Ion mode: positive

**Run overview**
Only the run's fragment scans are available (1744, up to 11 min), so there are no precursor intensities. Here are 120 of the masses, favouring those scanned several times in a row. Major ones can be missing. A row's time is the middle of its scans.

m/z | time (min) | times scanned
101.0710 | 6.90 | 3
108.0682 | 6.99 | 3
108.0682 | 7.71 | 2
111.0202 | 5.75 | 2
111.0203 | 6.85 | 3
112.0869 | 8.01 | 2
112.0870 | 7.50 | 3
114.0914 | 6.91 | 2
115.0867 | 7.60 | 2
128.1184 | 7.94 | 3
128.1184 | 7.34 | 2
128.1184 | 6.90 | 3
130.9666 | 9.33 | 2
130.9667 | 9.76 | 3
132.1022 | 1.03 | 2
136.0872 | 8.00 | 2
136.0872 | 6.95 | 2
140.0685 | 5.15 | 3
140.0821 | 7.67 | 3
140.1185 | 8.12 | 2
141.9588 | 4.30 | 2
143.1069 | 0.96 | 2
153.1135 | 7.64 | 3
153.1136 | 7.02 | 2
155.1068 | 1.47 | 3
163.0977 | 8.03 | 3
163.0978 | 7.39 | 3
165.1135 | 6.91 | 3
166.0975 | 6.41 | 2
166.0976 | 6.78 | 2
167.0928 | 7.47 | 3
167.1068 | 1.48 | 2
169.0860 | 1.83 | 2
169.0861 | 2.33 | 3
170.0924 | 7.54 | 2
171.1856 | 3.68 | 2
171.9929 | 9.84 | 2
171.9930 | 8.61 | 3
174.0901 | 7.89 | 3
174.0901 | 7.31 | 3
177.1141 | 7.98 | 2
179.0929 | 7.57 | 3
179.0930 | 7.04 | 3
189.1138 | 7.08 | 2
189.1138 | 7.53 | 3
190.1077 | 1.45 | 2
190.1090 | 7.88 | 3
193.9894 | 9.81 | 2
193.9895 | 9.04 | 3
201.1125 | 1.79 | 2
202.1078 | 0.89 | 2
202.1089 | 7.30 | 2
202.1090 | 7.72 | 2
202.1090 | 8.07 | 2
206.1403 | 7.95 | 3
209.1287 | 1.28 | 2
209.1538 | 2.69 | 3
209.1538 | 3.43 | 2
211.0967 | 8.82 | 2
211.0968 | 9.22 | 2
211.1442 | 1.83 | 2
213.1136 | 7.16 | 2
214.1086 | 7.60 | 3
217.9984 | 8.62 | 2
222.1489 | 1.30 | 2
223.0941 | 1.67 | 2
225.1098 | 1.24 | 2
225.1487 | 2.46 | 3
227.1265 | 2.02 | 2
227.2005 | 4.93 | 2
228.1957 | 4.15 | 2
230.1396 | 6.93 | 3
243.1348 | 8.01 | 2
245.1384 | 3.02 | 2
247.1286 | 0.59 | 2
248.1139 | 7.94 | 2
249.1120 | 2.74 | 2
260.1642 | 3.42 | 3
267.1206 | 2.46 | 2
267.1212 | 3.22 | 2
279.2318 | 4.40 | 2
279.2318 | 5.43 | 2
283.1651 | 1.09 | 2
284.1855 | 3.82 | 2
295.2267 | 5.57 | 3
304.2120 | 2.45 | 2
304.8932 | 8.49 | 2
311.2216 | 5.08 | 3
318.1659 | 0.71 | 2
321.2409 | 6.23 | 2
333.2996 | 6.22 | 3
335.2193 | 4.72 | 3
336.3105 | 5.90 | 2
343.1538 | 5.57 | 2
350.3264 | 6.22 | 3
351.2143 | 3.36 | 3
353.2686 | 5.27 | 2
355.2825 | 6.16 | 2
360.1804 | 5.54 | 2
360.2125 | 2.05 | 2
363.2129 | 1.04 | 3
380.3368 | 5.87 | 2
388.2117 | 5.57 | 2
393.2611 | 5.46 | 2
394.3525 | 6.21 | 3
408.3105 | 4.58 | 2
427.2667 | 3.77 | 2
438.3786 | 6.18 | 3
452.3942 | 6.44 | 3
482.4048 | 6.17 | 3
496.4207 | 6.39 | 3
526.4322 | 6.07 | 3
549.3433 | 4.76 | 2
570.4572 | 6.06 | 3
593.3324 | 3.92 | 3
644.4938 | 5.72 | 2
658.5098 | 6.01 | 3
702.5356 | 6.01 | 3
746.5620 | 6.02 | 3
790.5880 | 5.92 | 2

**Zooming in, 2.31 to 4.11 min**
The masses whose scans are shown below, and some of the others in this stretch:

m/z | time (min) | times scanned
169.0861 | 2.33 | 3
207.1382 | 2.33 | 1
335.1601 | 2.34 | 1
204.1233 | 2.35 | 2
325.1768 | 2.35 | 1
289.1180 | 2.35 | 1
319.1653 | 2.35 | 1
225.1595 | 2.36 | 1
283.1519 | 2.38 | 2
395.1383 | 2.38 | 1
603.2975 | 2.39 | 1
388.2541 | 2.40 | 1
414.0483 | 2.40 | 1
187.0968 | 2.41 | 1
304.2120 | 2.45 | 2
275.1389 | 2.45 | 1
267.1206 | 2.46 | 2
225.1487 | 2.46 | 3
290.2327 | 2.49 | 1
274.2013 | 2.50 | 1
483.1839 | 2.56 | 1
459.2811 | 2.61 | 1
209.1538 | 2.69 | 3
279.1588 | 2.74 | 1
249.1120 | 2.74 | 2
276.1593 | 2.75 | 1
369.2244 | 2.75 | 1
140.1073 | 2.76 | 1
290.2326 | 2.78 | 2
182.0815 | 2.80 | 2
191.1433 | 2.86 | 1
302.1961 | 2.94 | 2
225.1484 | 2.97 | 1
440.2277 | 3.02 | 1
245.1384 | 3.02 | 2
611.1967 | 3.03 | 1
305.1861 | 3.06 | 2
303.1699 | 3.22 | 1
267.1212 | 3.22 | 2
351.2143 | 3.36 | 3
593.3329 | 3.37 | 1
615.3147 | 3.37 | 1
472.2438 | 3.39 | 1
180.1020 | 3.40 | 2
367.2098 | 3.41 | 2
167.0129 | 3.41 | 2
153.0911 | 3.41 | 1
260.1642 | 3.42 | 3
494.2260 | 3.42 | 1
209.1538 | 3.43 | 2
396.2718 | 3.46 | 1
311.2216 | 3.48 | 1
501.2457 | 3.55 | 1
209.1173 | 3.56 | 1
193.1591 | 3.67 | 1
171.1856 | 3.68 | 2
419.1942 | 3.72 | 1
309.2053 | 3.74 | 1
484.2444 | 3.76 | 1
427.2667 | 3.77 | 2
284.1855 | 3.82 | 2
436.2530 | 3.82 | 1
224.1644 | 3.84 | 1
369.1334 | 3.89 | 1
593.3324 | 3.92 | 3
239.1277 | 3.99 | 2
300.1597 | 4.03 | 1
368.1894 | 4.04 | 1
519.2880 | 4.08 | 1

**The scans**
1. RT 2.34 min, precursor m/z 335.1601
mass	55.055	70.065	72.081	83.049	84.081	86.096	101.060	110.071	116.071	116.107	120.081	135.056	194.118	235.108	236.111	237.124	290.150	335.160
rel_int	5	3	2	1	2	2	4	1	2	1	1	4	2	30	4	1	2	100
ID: C17H23N2O5+; most likely C17H22N2O5 as [M+H]+. No structure assigned. A better scan would help confirm this.
Peak formulas, by exact mass: m/z 335.160 precursor; m/z 235.108 C12H15N2O3+; m/z 194.118 C11H16NO2+; m/z 135.056 C7H7N2O+; m/z 116.107 C6H14NO+; m/z 116.071 C5H10NO2+; m/z 101.060 C5H9O2+; m/z 86.096 C5H12N+; m/z 84.081 C5H10N+; m/z 83.049 C5H7O+; m/z 72.081 C4H10N+; m/z 70.065 C4H8N+; m/z 55.055 C4H7+

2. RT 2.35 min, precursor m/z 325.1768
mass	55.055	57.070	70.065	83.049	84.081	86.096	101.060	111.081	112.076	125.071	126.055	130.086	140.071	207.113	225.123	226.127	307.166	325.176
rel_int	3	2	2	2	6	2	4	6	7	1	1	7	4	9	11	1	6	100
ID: Tentative composition C16H25N2O5+.
Peak formulas, by exact mass: m/z 325.176 precursor; m/z 307.166 C16H23N2O4+ (loss of H2O); m/z 225.123 C11H17N2O3+; m/z 207.113 C11H15N2O2+; m/z 140.071 C7H10NO2+; m/z 130.086 C6H12NO2+; m/z 126.055 C6H8NO2+; m/z 125.071 C6H9N2O+; m/z 112.076 C6H10NO+; m/z 111.081 C7H11O+; m/z 101.060 C5H9O2+; m/z 86.096 C5H12N+; m/z 84.081 C5H10N+; m/z 83.049 C5H7O+; m/z 70.065 C4H8N+; m/z 57.070 C4H9+; m/z 55.055 C4H7+

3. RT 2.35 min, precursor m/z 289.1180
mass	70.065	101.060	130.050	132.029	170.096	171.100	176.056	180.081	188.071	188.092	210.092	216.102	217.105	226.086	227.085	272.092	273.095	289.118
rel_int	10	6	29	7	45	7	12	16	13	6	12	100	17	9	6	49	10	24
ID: The ion is C15H17N2O4+.
Peak formulas, by exact mass: m/z 289.118 precursor; m/z 272.092 C15H14NO4+ (loss of NH3); m/z 226.086 C14H12NO2+ (loss of CH5NO2); m/z 216.102 C13H14NO2+ (loss of C2H3NO2); m/z 210.092 C14H12NO+ (loss of CH5NO3); m/z 188.071 C11H10NO2+; m/z 180.081 C13H10N+; m/z 170.096 C12H12N+; m/z 132.029 C4H6NO4+; m/z 130.050 C5H8NO3+; m/z 101.060 C5H9O2+; m/z 70.065 C4H8N+

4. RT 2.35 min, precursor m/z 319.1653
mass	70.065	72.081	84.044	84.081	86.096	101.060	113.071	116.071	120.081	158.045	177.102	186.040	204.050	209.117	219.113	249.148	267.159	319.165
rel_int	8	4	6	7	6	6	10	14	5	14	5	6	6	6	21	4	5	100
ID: C17H23N2O4+; most likely C17H22N2O4 as [M+H]+. No structure assigned. A better scan would help confirm this.
Peak formulas, by exact mass: m/z 319.165 precursor; m/z 249.148 C15H21O3+ (loss of C2H2N2O); m/z 219.113 C12H15N2O2+; m/z 209.117 C12H17O3+; m/z 177.102 C10H13N2O+; m/z 158.045 C6H8NO4+; m/z 120.081 C8H10N+; m/z 116.071 C5H10NO2+; m/z 113.071 C5H9N2O+; m/z 101.060 C5H9O2+; m/z 86.096 C5H12N+; m/z 84.081 C5H10N+; m/z 84.044 C4H6NO+; m/z 72.081 C4H10N+; m/z 70.065 C4H8N+

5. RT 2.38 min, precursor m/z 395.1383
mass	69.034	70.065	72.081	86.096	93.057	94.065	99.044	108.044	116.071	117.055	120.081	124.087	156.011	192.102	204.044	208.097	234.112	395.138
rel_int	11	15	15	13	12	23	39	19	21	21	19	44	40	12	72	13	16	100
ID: Candidate ion formulas, none certain: C17H23N4O5S+, score 0.65. Top candidate: [M+H]+ of C17H22N4O5S. Assuming C17H23N4O5S+: peaks explained: 234.112 C13H16NO3+, 208.097 C11H14NO3+, 192.102 C11H14NO2+, 156.011 C6H6NO2S+, 124.087 C6H10N3+, 120.081 C8H10N+, 117.055 C5H9O3+, 116.071 C5H10NO2+, 108.044 C6H6NO+, 99.044 C5H7O2+, 94.065 C6H8N+, 86.096 C5H12N+, 72.081 C4H10N+, 70.065 C4H8N+, 69.034 C4H5O+. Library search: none.

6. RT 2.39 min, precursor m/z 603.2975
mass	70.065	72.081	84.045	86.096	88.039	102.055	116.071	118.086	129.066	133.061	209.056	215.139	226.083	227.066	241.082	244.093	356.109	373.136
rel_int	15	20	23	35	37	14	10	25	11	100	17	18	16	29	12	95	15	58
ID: Fragments with one fitting formula: 129.066 C5H9N2O2+, 118.086 C5H12NO2+, 116.071 C5H10NO2+, 102.055 C4H8NO2+, 88.039 C3H6NO2+, 86.096 C5H12N+, 84.045 C4H6NO+, 72.081 C4H10N+, 70.065 C4H8N+. Often a marker: 86.096 (leucine or isoleucine immonium), 84.045 (glutamate or glutamine fragment); isomers are possible. No confident formula. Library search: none.

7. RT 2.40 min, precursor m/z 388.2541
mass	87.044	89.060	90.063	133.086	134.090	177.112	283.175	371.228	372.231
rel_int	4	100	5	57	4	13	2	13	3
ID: [M+NH4]+ of C16H34O9, probably Octaethylene glycol, OCCOCCOCCOCCOCCOCCOCCOCCO.
Ranked candidates for C16H34O9 [M+NH4]+: 0.90 Octaethylene glycol, OCCOCCOCCOCCOCCOCCOCCOCCO; 0.10 other
Peak formulas, by exact mass: m/z 371.228 C16H35O9+ (loss of NH3); m/z 177.112 C8H17O4+ (*CCOCCOCCOCCO); m/z 133.086 C6H13O3+ (*CCOCCOCCO); m/z 89.060 C4H9O2+ (*CCOCCO)

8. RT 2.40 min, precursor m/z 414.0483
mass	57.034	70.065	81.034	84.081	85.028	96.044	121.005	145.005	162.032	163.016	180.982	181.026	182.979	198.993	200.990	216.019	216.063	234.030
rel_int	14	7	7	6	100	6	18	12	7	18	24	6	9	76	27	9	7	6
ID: The ion is C12H23Cl3NO8+.
Peak formulas, by exact mass: m/z 234.030 C6H14Cl2NO4+; m/z 216.063 C6H15ClNO5+; m/z 216.019 C6H12Cl2NO3+; m/z 198.993 C6H9Cl2O3+; m/z 181.026 C6H10ClO4+; m/z 180.982 C6H7Cl2O2+; m/z 163.016 C6H8ClO3+; m/z 162.032 C6H9ClNO2+; m/z 145.005 C6H6ClO2+; m/z 121.005 C4H6ClO2+; m/z 85.028 C4H5O2+; m/z 81.034 C5H5O+; m/z 57.034 C3H5O+

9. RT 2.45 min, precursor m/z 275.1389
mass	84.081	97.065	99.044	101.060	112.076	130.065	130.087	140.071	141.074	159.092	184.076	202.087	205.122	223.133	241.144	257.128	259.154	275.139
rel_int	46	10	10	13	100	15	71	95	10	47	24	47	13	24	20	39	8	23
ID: C15H19N2O3+; most likely C15H18N2O3 as [M+H]+. No structure assigned.
Peak formulas, by exact mass: m/z 275.139 precursor; m/z 257.128 C15H17N2O2+ (loss of H2O); m/z 205.122 C13H17O2+ (loss of C2H2N2O); m/z 202.087 C12H12NO2+ (loss of C3H7NO); m/z 184.076 C12H10NO+ (loss of C3H9NO2); m/z 159.092 C10H11N2+; m/z 140.071 C7H10NO2+; m/z 130.087 C6H12NO2+; m/z 130.065 C9H8N+; m/z 112.076 C6H10NO+; m/z 101.060 C5H9O2+; m/z 99.044 C5H7O2+; m/z 97.065 C6H9O+; m/z 84.081 C5H10N+

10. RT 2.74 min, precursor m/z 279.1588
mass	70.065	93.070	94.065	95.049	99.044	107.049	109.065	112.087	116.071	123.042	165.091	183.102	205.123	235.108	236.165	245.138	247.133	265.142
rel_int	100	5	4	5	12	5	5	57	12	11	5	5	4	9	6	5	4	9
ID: Fragments with one fitting formula: 116.071 C5H10NO2+, 112.087 C5H10N3+, 107.049 C7H7O+, 99.044 C5H7O2+, 95.049 C6H7O+, 70.065 C4H8N+. Often a marker: 70.065 (proline immonium); isomers are possible. No confident formula. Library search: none.

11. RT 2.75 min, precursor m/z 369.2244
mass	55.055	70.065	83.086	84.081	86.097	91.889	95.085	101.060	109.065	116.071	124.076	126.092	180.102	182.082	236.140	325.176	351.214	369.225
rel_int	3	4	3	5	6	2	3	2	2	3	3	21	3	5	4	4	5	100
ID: Formula only (level 4): C16H28N6O4, [M+H]+.
Peak formulas, by exact mass: m/z 369.225 precursor; m/z 351.214 C16H27N6O3+ (loss of H2O); m/z 236.140 C12H18N3O2+; m/z 182.082 C9H12NO3+; m/z 180.102 C10H14NO2+; m/z 126.092 C7H12NO+; m/z 124.076 C7H10NO+; m/z 116.071 C5H10NO2+; m/z 109.065 C7H9O+; m/z 101.060 C5H9O2+; m/z 95.085 C7H11+; m/z 86.097 C5H12N+; m/z 84.081 C5H10N+; m/z 83.086 C6H11+; m/z 70.065 C4H8N+; m/z 55.055 C4H7+

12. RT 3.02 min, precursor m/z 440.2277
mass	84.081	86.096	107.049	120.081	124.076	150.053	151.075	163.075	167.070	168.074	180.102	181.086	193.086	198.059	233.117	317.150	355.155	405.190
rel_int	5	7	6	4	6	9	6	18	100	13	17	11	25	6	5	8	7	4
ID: C22H34NO8+; most likely C22H30O8 as [M+NH4]+. No structure assigned.
Ranked candidates for C22H30O8 [M+NH4]+: 0.53 5,5'-Dimethoxysecoisolariciresinol, COc1cc(CC(CO)C(CO)Cc2cc(OC)c(O)c(OC)c2)cc(OC)c1O; 0.47 other
Peak formulas, by exact mass: m/z 405.190 C22H29O7+ (loss of H2O + NH3); m/z 355.155 C21H23O5+; m/z 233.117 C14H17O3+; m/z 193.086 C11H13O3+; m/z 181.086 C10H13O3+; m/z 180.102 C10H14NO2+; m/z 167.070 C9H11O3+; m/z 163.075 C10H11O2+; m/z 151.075 C9H11O2+; m/z 107.049 C7H7O+

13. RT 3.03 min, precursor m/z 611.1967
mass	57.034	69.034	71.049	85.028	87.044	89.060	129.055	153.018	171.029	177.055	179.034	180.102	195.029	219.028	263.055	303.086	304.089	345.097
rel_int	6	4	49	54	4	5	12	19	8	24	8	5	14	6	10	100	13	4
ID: [M+H]+ of C28H34O15: Neohesperidin, COc1ccc(C2CC(=O)c3c(O)cc(OC4OC(CO)C(O)C(O)C4OC4OC(C)C(O)C(O)C4O)cc3O2)cc1O, or an isomer much like it. Likely class: Flavonoids.
Peak formulas, by exact mass: m/z 303.086 C16H15O6+; m/z 263.055 C13H11O6+; m/z 219.028 C11H7O5+; m/z 195.029 C9H7O5+; m/z 179.034 C9H7O4+; m/z 177.055 C10H9O3+; m/z 171.029 C7H7O5+; m/z 153.018 C7H5O4+; m/z 129.055 C6H9O3+; m/z 89.060 C4H9O2+; m/z 85.028 C4H5O2+; m/z 71.049 C4H7O+; m/z 69.034 C4H5O+; m/z 57.034 C3H5O+

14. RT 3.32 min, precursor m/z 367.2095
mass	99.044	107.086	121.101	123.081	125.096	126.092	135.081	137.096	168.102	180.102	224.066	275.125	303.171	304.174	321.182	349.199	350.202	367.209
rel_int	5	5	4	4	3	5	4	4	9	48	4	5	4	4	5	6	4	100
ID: Tentative composition C18H32NaO6+. A better scan would help confirm this.

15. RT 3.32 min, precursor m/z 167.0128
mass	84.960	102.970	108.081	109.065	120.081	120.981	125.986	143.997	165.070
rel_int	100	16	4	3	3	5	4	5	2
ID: Likely inorganic or metal-containing ion.

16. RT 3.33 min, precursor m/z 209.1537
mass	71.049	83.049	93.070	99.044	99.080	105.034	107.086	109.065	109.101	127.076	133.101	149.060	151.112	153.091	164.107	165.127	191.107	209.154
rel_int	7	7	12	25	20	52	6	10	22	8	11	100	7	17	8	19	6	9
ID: C13H21O2+; most likely C13H20O2 as [M+H]+. No structure assigned.
Peak formulas, by exact mass: m/z 209.154 precursor; m/z 165.127 C11H17O+ (loss of C2H4O); m/z 153.091 C9H13O2+ (loss of C4H8); m/z 151.112 C10H15O+ (loss of C3H6O); m/z 133.101 C10H13+ (loss of C3H8O2); m/z 127.076 C7H11O2+ (loss of C6H10); m/z 109.101 C8H13+; m/z 109.065 C7H9O+; m/z 107.086 C8H11+; m/z 105.034 C7H5O+; m/z 99.080 C6H11O+; m/z 99.044 C5H7O2+; m/z 93.070 C7H9+; m/z 83.049 C5H7O+; m/z 71.049 C4H7O+

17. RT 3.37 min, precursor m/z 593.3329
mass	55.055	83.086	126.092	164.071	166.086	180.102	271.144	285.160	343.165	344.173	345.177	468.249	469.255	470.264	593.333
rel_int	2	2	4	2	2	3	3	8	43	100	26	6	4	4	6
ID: C33H45N4O6+; most likely C33H44N4O6 as [M+H]+. No structure assigned. Likely class: Tetrapyrroles and derivatives.
Ranked candidates for C33H44N4O6 [M+H]+: 0.16 CCC1=C(C)C(Cc2[nH]c(C=C3N=C(CC4NC(=O)C(C)C4CC)C(C)=C3CCC(=O)O)c(CCC(=O)O)c2C)NC1=O (in silico); 0.84 other
Peak formulas, by exact mass: m/z 593.333 precursor; m/z 470.264 C26H36N3O5+; m/z 468.249 C26H34N3O5+; m/z 344.173 C19H24N2O4+•; m/z 343.165 C19H23N2O4+; m/z 285.160 C17H21N2O2+

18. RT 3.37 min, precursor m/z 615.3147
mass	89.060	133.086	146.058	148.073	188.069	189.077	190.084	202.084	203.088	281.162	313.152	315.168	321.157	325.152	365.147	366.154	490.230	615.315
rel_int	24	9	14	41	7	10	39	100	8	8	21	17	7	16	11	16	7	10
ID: Appears at about the same time as scan 17, and together they fit one molecule, C33H44N4O6, as [M+H]+ there and [M+Na]+ here. Tentatively Urobilinogen, CCC1=C(C)C(Cc2[nH]c(Cc3[nH]c(CC4NC(=O)C(C)=C4CC)c(C)c3CCC(=O)O)c(CCC(=O)O)c2C)NC1=O (C33H44N4O6, [M+Na]+).
Ranked candidates for C33H44N4O6 [M+Na]+: 0.62 Urobilinogen, CCC1=C(C)C(Cc2[nH]c(Cc3[nH]c(CC4NC(=O)C(C)=C4CC)c(C)c3CCC(=O)O)c(CCC(=O)O)c2C)NC1=O; 0.04 CCC1=C(C)C(Cc2[nH]c(Cc3[nH]c(CC4NC(=O)C(CC)=C4C)c(C)c3CCC(=O)O)c(CCC(=O)O)c2C)NC1=O; 0.34 other
Peak formulas, by exact mass: m/z 615.315 precursor; m/z 490.230 C26H33N3NaO5+; m/z 365.147 C19H22N2NaO4+; m/z 325.152 C17H22N2NaO3+; m/z 321.157 C18H22N2NaO2+; m/z 315.168 C16H24N2NaO3+; m/z 313.152 C16H22N2NaO3+; m/z 281.162 C16H22N2NaO+; m/z 202.084 C10H13NNaO2+; m/z 190.084 C9H13NNaO2+; m/z 188.069 C9H11NNaO2+; m/z 148.073 C7H11NNaO+; m/z 146.058 C7H9NNaO+

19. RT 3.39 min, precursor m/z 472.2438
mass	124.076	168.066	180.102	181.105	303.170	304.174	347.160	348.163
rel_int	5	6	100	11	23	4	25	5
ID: Tentative composition C25H34N3O6+. A better scan would help confirm this.
Peak formulas, by exact mass: m/z 347.160 C18H23N2O5+; m/z 303.170 C17H23N2O3+; m/z 180.102 C10H14NO2+; m/z 168.066 C8H10NO3+; m/z 124.076 C7H10NO+

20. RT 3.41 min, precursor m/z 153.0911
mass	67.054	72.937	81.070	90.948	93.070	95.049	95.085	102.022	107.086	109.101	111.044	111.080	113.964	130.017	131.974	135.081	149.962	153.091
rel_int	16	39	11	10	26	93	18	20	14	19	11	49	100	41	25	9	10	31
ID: C9H13O2+; most likely C9H12O2 as [M+H]+. No structure assigned.
Ranked candidates for C9H12O2 [M+H]+: 0.08 2-Propenyl 2,4-hexadienoate, C=CCOC(=O)C=CC=CC; 0.03 4-(5-methyl-2-furanyl)-2-butanone, CC(=O)CCc1ccc(C)o1; 0.89 other
Peak formulas, by exact mass: m/z 153.091 precursor; m/z 135.081 C9H11O+ (loss of H2O); m/z 111.080 C7H11O+ (loss of C2H2O); m/z 111.044 C6H7O2+ (loss of C3H6); m/z 109.101 C8H13+ (loss of CO2); m/z 107.086 C8H11+ (loss of CH2O2); m/z 95.085 C7H11+ (loss of C2H2O2); m/z 95.049 C6H7O+ (loss of C3H6O); m/z 93.070 C7H9+ (loss of C2H4O2); m/z 81.070 C6H9+ (loss of C3H4O2); m/z 67.054 C5H7+ (loss of C4H6O2)

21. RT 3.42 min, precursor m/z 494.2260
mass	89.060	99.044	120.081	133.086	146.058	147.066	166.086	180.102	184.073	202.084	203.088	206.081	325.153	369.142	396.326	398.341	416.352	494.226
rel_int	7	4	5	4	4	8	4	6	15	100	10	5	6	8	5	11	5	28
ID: Tentative composition C25H33N3NaO6+. This ion alone may not settle the call.
Peak formulas, by exact mass: m/z 494.226 precursor; m/z 369.142 C18H22N2NaO5+; m/z 325.153 C17H22N2NaO3+; m/z 206.081 C11H12NO3+; m/z 202.084 C10H13NNaO2+; m/z 180.102 C10H14NO2+; m/z 166.086 C9H12NO2+; m/z 147.066 C6H11O4+; m/z 120.081 C8H10N+; m/z 99.044 C5H7O2+

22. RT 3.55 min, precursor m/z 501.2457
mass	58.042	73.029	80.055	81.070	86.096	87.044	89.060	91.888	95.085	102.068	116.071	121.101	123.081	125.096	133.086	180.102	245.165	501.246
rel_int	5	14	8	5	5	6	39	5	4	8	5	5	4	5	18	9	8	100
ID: Fragments with one fitting formula: 133.086 C6H13O3+, 125.096 C8H13O+, 123.081 C8H11O+, 121.101 C9H13+, 116.071 C5H10NO2+, 95.085 C7H11+, 89.060 C4H9O2+, 87.044 C4H7O2+, 86.096 C5H12N+, 81.070 C6H9+, 73.029 C3H5O2+. Often a marker: 133.086 (polyethylene glycol unit), 89.060 (polyethylene glycol unit); isomers are possible. No confident formula. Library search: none.

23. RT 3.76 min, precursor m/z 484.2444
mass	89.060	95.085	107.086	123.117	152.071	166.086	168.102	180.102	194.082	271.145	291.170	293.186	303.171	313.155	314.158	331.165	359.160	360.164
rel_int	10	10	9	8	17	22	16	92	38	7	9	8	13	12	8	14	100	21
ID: C26H34N3O6+; most likely C26H33N3O6 as [M+H]+. No structure assigned.
Peak formulas, by exact mass: m/z 359.160 C19H23N2O5+; m/z 331.165 C18H23N2O4+; m/z 313.155 C18H21N2O3+; m/z 303.171 C17H23N2O3+; m/z 293.186 C16H25N2O3+; m/z 291.170 C16H23N2O3+; m/z 271.145 C16H19N2O2+; m/z 194.082 C10H12NO3+; m/z 180.102 C10H14NO2+; m/z 168.102 C9H14NO2+; m/z 166.086 C9H12NO2+; m/z 152.071 C8H10NO2+; m/z 123.117 C9H15+; m/z 107.086 C8H11+; m/z 95.085 C7H11+

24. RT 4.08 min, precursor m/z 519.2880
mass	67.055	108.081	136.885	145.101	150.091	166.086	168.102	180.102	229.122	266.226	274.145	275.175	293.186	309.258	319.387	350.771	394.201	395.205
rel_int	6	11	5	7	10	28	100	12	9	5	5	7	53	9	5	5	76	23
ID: Fragments with one fitting formula: 150.091 C9H12NO+, 145.101 C11H13+, 108.081 C7H10N+, 67.055 C5H7+. Candidate ion formulas, none certain: C28H43N2O5S+, score 0.12. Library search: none.

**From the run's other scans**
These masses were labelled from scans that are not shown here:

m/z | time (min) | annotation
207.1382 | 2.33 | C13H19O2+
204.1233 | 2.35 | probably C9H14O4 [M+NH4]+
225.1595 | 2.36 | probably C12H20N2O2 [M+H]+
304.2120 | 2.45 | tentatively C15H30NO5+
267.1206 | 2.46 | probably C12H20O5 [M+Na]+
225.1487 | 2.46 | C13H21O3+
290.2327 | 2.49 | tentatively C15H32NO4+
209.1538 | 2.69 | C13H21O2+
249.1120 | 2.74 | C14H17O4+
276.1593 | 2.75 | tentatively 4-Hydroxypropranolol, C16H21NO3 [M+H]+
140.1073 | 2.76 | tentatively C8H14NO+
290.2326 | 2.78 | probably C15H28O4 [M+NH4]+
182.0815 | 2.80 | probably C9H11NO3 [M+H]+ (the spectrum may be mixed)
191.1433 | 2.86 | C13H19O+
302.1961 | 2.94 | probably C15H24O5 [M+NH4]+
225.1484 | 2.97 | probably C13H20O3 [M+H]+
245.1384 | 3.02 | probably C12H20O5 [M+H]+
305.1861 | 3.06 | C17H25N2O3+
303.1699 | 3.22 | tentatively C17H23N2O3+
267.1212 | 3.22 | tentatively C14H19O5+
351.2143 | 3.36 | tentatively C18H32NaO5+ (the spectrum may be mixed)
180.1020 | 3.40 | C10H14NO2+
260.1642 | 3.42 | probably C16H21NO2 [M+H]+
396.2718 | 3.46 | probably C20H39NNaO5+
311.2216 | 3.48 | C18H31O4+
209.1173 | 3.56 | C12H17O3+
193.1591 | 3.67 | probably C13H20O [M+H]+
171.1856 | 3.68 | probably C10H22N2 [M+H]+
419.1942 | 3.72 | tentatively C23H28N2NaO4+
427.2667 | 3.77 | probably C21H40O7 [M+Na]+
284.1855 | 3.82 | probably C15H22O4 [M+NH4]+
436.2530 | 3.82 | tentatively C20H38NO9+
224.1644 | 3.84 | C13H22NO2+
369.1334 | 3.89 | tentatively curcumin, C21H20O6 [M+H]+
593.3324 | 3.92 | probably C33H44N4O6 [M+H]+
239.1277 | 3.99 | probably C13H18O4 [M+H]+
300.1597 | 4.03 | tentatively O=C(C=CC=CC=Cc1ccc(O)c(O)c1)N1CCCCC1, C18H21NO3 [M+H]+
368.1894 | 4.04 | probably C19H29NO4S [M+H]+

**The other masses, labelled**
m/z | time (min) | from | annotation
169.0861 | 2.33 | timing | probably [M+H-H2O]+ of the molecule that gives 204.1233 (C9H14O4)
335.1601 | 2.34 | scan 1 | probably C17H22N2O5 [M+H]+
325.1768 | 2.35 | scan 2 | tentatively C16H25N2O5+
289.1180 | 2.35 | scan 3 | C15H17N2O4+
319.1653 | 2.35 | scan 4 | probably C17H22N2O4 [M+H]+
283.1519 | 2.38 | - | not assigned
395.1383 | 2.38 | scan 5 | not assigned
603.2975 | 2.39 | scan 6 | not assigned
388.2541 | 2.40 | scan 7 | likely Octaethylene glycol, C16H34O9 [M+NH4]+, usually a lab contaminant
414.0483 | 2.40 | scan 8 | C12H23Cl3NO8+
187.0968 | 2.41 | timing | probably [M+H]+ of the molecule that gives 204.1233 (C9H14O4)
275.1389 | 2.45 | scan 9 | probably C15H18N2O3 [M+H]+
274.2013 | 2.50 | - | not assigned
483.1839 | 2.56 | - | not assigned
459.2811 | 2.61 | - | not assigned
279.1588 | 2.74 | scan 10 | not assigned
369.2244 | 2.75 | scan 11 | probably C16H28N6O4 [M+H]+
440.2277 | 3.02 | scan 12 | probably C22H30O8 [M+NH4]+
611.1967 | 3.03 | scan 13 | Neohesperidin or an isomer, C28H34O15 [M+H]+
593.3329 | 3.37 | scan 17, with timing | probably [M+H]+ of the molecule that gives 615.3147 (tentatively Urobilinogen)
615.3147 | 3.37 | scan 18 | tentatively Urobilinogen, C33H44N4O6 [M+Na]+
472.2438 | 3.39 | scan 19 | tentatively C25H34N3O6+
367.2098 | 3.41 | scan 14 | tentatively C18H32NaO6+
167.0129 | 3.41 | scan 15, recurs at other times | probably an inorganic or metal-containing ion (perhaps background, or a peak's tail)
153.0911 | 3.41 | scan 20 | probably C9H12O2 [M+H]+
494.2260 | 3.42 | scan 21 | tentatively C25H33N3NaO6+
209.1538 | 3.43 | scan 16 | probably C13H20O2 [M+H]+
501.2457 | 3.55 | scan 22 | not assigned
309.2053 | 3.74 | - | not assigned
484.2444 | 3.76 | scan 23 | probably C26H33N3O6 [M+H]+
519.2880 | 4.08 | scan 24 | not assigned

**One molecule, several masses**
- At 2.35 min, 3 masses probably come from one molecule, C9H14O4: 204.1233 [M+NH4]+, 187.0968 [M+H]+ and 169.0861 [M+H-H2O]+.
- At 3.37 min, 2 masses probably come from one molecule, tentatively Urobilinogen (C33H44N4O6): 615.3147 [M+Na]+ and 593.3329 [M+H]+.